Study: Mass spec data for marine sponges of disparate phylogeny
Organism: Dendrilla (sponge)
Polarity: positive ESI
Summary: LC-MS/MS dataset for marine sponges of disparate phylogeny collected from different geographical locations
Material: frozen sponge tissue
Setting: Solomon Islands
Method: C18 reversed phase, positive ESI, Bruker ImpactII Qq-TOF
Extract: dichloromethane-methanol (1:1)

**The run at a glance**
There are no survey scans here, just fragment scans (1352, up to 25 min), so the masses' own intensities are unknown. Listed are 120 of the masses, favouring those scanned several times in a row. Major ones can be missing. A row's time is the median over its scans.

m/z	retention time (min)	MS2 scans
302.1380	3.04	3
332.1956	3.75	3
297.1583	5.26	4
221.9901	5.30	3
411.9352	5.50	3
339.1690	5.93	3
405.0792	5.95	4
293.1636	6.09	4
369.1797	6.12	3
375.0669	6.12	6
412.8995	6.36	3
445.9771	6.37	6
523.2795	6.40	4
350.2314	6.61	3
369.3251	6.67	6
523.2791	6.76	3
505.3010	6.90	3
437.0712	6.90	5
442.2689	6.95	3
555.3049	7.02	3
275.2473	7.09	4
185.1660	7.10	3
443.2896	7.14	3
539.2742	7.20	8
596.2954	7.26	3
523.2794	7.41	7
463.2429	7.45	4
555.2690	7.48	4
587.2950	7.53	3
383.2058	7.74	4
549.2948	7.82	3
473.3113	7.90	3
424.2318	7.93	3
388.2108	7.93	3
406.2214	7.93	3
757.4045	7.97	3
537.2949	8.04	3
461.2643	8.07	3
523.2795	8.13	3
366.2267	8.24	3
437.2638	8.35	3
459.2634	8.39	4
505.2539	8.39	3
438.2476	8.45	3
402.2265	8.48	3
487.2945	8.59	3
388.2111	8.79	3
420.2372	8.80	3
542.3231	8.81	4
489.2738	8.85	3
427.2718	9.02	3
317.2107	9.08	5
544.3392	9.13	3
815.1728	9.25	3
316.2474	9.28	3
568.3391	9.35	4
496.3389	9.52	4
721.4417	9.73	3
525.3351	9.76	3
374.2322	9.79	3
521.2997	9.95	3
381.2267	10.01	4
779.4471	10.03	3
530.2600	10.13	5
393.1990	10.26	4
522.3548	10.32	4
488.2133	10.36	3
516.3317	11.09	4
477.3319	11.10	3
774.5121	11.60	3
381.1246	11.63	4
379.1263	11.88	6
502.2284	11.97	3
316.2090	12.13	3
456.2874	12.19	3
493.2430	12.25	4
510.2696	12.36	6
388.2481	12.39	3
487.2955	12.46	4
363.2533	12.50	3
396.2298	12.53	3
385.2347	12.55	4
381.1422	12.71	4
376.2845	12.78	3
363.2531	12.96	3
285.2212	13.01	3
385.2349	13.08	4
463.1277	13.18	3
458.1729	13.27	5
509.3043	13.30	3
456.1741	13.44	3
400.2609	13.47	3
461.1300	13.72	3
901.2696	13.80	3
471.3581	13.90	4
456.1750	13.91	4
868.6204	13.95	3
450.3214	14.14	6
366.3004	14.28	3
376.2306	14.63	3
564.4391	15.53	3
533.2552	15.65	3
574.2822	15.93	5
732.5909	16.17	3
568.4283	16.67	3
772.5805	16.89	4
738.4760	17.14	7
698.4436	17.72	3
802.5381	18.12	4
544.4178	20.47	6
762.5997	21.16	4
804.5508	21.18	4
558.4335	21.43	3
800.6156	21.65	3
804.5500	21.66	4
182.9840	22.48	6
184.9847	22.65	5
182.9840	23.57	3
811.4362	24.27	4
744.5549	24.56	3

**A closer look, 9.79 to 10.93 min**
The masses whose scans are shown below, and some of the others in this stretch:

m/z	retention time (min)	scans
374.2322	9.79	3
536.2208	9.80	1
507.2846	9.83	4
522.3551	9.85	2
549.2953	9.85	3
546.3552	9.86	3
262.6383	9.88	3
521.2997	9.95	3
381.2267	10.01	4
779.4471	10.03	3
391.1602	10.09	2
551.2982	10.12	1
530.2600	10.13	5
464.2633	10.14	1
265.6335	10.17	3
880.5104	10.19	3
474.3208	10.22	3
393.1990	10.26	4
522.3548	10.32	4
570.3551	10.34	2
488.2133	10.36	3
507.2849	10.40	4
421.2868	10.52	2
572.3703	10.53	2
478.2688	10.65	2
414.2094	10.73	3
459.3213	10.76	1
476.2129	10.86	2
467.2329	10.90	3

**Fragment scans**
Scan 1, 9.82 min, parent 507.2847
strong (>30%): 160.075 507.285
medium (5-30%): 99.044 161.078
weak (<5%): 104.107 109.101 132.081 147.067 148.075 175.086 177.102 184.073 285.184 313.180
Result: Ion formula probably C30H39N2O5+.
Peak assignments:
99.044 = C5H7O2+
160.075 = C10H10NO+
177.102 = C10H13N2O+
507.285 = precursor

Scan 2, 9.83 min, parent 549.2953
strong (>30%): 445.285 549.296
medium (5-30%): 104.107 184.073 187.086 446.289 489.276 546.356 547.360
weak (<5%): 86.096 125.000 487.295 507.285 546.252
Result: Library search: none. No confident formula. Neutral losses: C2H2O to 507.285, C2H4O2 to 489.276. Small ions: 104.107 C5H14NO+, 86.096 C5H12N+.

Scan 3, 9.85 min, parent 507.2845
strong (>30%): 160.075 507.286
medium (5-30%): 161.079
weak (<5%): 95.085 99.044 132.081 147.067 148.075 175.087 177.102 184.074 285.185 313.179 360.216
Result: Ion formula probably C30H39N2O5+.
Peak assignments:
160.075 = C10H10NO+
507.286 = precursor

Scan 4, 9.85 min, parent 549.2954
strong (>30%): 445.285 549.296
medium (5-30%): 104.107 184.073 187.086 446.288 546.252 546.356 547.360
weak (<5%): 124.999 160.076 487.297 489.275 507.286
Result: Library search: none. No confident formula. Neutral losses: C2H2O to 507.286, C2H4O2 to 489.275. Small ions: 104.107 C5H14NO+.

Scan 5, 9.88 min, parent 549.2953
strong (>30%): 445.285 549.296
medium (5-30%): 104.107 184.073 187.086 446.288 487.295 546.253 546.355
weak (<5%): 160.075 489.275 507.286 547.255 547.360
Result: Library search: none. No confident formula. Neutral losses: C2H4O2 to 489.275. Small ions: 104.107 C5H14NO+.

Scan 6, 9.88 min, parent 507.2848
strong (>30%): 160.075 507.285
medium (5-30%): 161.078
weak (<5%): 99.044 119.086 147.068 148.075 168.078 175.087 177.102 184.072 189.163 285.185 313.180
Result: Ion formula probably C30H39N2O5+.
Peak assignments:
160.075 = C10H10NO+
177.102 = C10H13N2O+
507.285 = precursor

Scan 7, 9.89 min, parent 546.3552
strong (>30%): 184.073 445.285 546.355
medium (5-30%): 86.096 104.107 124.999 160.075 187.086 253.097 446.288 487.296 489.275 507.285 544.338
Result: Probably LPC 20:3 or its isomer PC O-20:3, C28H52NO7P, as [M+H]+.
Peak assignments:
86.096 = C5H12N+
104.107 = C5H14NO+
124.999 = C2H6O4P+
160.075 = C10H10NO+
184.073 = C5H15NO4P+
253.097 = C13H18O3P+
445.285 = C27H42O3P+
546.355 = precursor

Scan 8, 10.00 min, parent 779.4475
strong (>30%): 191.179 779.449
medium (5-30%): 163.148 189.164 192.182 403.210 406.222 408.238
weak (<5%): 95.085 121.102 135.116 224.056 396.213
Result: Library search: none. No confident formula. Small ions: 163.148 C12H19+, 121.102 C9H13+.

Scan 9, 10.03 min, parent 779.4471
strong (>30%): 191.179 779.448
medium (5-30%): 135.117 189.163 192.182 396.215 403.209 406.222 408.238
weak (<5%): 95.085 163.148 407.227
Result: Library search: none. No confident formula. Small ions: 163.148 C12H19+, 135.117 C10H15+, 95.085 C7H11+.

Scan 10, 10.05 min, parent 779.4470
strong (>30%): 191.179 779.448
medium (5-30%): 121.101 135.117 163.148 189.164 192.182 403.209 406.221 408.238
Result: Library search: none. No confident formula. Small ions: 163.148 C12H19+, 135.117 C10H15+, 121.101 C9H13+.

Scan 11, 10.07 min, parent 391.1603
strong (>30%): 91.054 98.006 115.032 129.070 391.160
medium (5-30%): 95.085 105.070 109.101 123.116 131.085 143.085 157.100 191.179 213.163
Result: C21H28ClN2OS+; most likely C21H27ClN2OS as [M+H]+. No structure assigned.
Peak assignments:
91.054 = C7H7+
95.085 = C7H11+
98.006 = C4H4NS+
105.070 = C8H9+
109.101 = C8H13+
115.032 = C4H7N2S+
123.116 = C9H15+
129.070 = C10H9+
131.085 = C10H11+
143.085 = C11H11+
157.100 = C12H13+
191.179 = C14H23+
213.163 = C16H21+
391.160 = precursor

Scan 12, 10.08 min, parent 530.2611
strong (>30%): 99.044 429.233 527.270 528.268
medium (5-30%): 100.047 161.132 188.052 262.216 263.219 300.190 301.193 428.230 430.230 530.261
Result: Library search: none. No confident formula. Small ions: 161.132 C12H17+.

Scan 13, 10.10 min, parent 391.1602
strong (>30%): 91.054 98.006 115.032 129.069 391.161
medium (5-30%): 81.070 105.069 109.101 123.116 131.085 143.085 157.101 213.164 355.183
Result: C21H28ClN2OS+; most likely C21H27ClN2OS as [M+H]+. No structure assigned.
Peak assignments:
81.070 = C6H9+
91.054 = C7H7+
98.006 = C4H4NS+
105.069 = C8H9+
109.101 = C8H13+
115.032 = C4H7N2S+
123.116 = C9H15+
129.069 = C10H9+
131.085 = C10H11+
143.085 = C11H11+
157.101 = C12H13+
213.164 = C16H21+
355.183 = C21H27N2OS+
391.161 = precursor

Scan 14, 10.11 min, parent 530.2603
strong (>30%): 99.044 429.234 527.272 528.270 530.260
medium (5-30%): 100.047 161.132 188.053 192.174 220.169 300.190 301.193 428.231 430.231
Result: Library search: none. No confident formula. Small ions: 161.132 C12H17+.

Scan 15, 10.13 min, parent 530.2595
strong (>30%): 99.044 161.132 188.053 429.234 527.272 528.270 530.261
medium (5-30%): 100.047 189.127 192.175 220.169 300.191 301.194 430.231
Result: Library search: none. No confident formula. Small ions: 161.132 C12H17+.

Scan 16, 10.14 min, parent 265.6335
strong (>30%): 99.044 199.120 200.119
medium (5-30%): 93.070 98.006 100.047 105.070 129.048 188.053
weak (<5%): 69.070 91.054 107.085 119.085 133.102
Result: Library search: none. No confident formula.

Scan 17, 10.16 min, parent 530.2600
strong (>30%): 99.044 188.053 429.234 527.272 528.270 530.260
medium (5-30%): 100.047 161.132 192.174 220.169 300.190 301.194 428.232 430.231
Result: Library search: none. No confident formula. Small ions: 161.132 C12H17+.

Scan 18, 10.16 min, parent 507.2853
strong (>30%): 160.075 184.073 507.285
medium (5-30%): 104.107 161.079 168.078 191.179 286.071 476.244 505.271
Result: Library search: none. Ranked ion formulas (unconfirmed): C30H39N2O5+, score 0.27. Small ions: 104.107 C5H14NO+.

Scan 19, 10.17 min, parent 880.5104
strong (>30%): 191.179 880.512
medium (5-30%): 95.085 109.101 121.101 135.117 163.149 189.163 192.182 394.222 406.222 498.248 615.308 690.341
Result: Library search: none. No confident formula. Small ions: 163.149 C12H19+, 135.117 C10H15+, 109.101 C8H13+, 95.085 C7H11+.

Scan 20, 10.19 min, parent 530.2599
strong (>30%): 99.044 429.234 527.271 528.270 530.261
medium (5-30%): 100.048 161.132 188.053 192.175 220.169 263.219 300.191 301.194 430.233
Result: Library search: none. No confident formula. Small ions: 161.132 C12H17+.

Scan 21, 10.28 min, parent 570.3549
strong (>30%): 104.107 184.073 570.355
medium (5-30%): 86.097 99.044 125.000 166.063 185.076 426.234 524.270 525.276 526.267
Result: Level 3: LPC 22:5 | C30H52NO7P | [M+H]+.
Peak assignments:
86.097 = C5H12N+
99.044 = C5H7O2+
104.107 = C5H14NO+
125.000 = C2H6O4P+
166.063 = C5H13NO3P+
184.073 = C5H15NO4P+
570.355 = precursor

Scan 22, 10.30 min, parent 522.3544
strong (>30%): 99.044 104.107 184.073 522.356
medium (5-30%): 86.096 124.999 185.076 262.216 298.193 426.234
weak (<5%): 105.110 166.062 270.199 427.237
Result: Fragments are those of a lysophosphatidylcholine. Mass fits LPC 18:1, C26H52NO7P, as [M+H]+. The chain is known only by its carbons and double bonds.
Peak assignments:
86.096 = C5H12N+
99.044 = C5H7O2+
104.107 = C5H14NO+
124.999 = C2H6O4P+
166.062 = C5H13NO3P+
184.073 = C5H15NO4P+
262.216 = C17H28NO+
522.356 = precursor

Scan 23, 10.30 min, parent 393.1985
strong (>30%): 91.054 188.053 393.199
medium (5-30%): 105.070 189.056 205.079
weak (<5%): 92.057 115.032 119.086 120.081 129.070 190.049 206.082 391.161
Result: Ion formula probably C24H29N2OS+.
Peak assignments:
91.054 = C7H7+
105.070 = C8H9+
188.053 = C11H10NS+
205.079 = C11H13N2S+
393.199 = precursor

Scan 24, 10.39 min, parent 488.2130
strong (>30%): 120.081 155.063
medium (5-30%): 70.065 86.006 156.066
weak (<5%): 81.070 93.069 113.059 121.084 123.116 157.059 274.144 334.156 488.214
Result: Ion formula probably C26H35ClN3O2S+. Class: Carboxylic acids and derivatives.
Peak assignments:
70.065 = C4H8N+
86.006 = C3H4NS+
120.081 = C8H10N+
123.116 = C9H15+
488.214 = precursor

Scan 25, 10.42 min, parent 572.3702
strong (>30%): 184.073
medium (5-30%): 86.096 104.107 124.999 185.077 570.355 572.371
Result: [M+H]+ of LPC 22:4, C30H54NO7P (rule-based lipid annotation).
Peak assignments:
86.096 = C5H12N+
104.107 = C5H14NO+
124.999 = C2H6O4P+
184.073 = C5H15NO4P+
572.371 = precursor

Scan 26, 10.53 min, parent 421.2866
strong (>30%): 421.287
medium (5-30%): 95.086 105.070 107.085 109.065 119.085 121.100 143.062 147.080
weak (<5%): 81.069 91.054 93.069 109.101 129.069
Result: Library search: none. Ranked ion formulas (unconfirmed): C25H42O3P+, score 0.33. Small ions: 129.069 C10H9+, 119.085 C9H11+, 109.101 C8H13+, 107.085 C8H11+, 105.070 C8H9+, 95.086 C7H11+, 93.069 C7H9+, 91.054 C7H7+.

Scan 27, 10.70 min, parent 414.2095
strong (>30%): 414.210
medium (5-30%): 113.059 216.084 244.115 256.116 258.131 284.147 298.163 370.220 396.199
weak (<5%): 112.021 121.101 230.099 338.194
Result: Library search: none. Ranked ion formulas (unconfirmed): C24H32NO3S+, score 0.79. The first would be C24H31NO3S as [M+H]+. Assuming C24H32NO3S+: assigned ions: 396.199 C24H30NO2S+, 370.220 C23H32NOS+, 338.194 C22H28NS+, 298.163 C19H24NS+, 284.147 C18H22NS+, 258.131 C16H20NS+, 256.116 C16H18NS+, 244.115 C15H18NS+, 230.099 C14H16NS+, 216.084 C13H14NS+, 121.101 C9H13+, 113.059 C6H9O2+, 112.021 C5H6NS+. Neutral losses: H2O to 396.199, CO2 to 370.220.

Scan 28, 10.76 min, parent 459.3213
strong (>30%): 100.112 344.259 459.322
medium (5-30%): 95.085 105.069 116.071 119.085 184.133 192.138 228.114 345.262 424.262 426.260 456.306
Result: C27H43N2O4+; most likely C27H42N2O4 as [M+H]+. No structure assigned.
Peak assignments:
95.085 = C7H11+
100.112 = C6H14N+
105.069 = C8H9+
116.071 = C5H10NO2+
119.085 = C9H11+
184.133 = C10H18NO2+
192.138 = C12H18NO+
344.259 = C22H34NO2+
459.322 = precursor

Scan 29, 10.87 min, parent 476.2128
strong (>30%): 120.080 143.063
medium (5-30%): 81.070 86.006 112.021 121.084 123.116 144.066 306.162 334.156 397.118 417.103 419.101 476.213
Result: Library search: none. No confident formula. Small ions: 123.116 C9H15+, 120.080 C8H10N+, 81.070 C6H9+.

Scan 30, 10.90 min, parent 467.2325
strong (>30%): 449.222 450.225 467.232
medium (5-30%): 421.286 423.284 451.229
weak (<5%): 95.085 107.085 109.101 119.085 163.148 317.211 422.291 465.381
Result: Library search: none. Ranked ion formulas (unconfirmed): C21H39O9S+, score 0.22. Neutral losses: H2O to 449.222.

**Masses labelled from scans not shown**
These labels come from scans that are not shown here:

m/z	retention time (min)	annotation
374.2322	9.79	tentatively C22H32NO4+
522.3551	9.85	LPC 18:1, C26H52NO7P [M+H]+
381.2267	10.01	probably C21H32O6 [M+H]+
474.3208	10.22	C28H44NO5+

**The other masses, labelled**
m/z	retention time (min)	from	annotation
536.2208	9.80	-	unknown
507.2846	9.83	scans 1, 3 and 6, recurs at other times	tentatively C30H39N2O5+ (perhaps background, or a peak's tail)
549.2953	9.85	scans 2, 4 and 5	unknown
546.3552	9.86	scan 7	likely LPC 20:3 or its isomer PC O-20:3, C28H52NO7P [M+H]+
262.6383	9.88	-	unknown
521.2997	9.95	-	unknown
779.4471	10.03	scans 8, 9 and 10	unknown
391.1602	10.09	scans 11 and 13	probably C21H27ClN2OS [M+H]+
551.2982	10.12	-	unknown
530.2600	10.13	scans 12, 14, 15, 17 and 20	unknown
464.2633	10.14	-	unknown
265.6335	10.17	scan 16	unknown
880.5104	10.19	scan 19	unknown
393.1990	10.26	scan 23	tentatively C24H29N2OS+
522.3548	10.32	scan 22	LPC 18:1, C26H52NO7P [M+H]+
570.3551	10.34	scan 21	LPC 22:5, C30H52NO7P [M+H]+
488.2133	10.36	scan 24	tentatively C26H35ClN3O2S+
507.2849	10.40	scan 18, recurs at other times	unknown (perhaps background, or a peak's tail)
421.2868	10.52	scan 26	unknown
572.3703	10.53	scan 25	LPC 22:4, C30H54NO7P [M+H]+
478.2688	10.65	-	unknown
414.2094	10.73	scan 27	unknown
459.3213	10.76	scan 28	probably C27H42N2O4 [M+H]+
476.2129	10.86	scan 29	unknown
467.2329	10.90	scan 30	unknown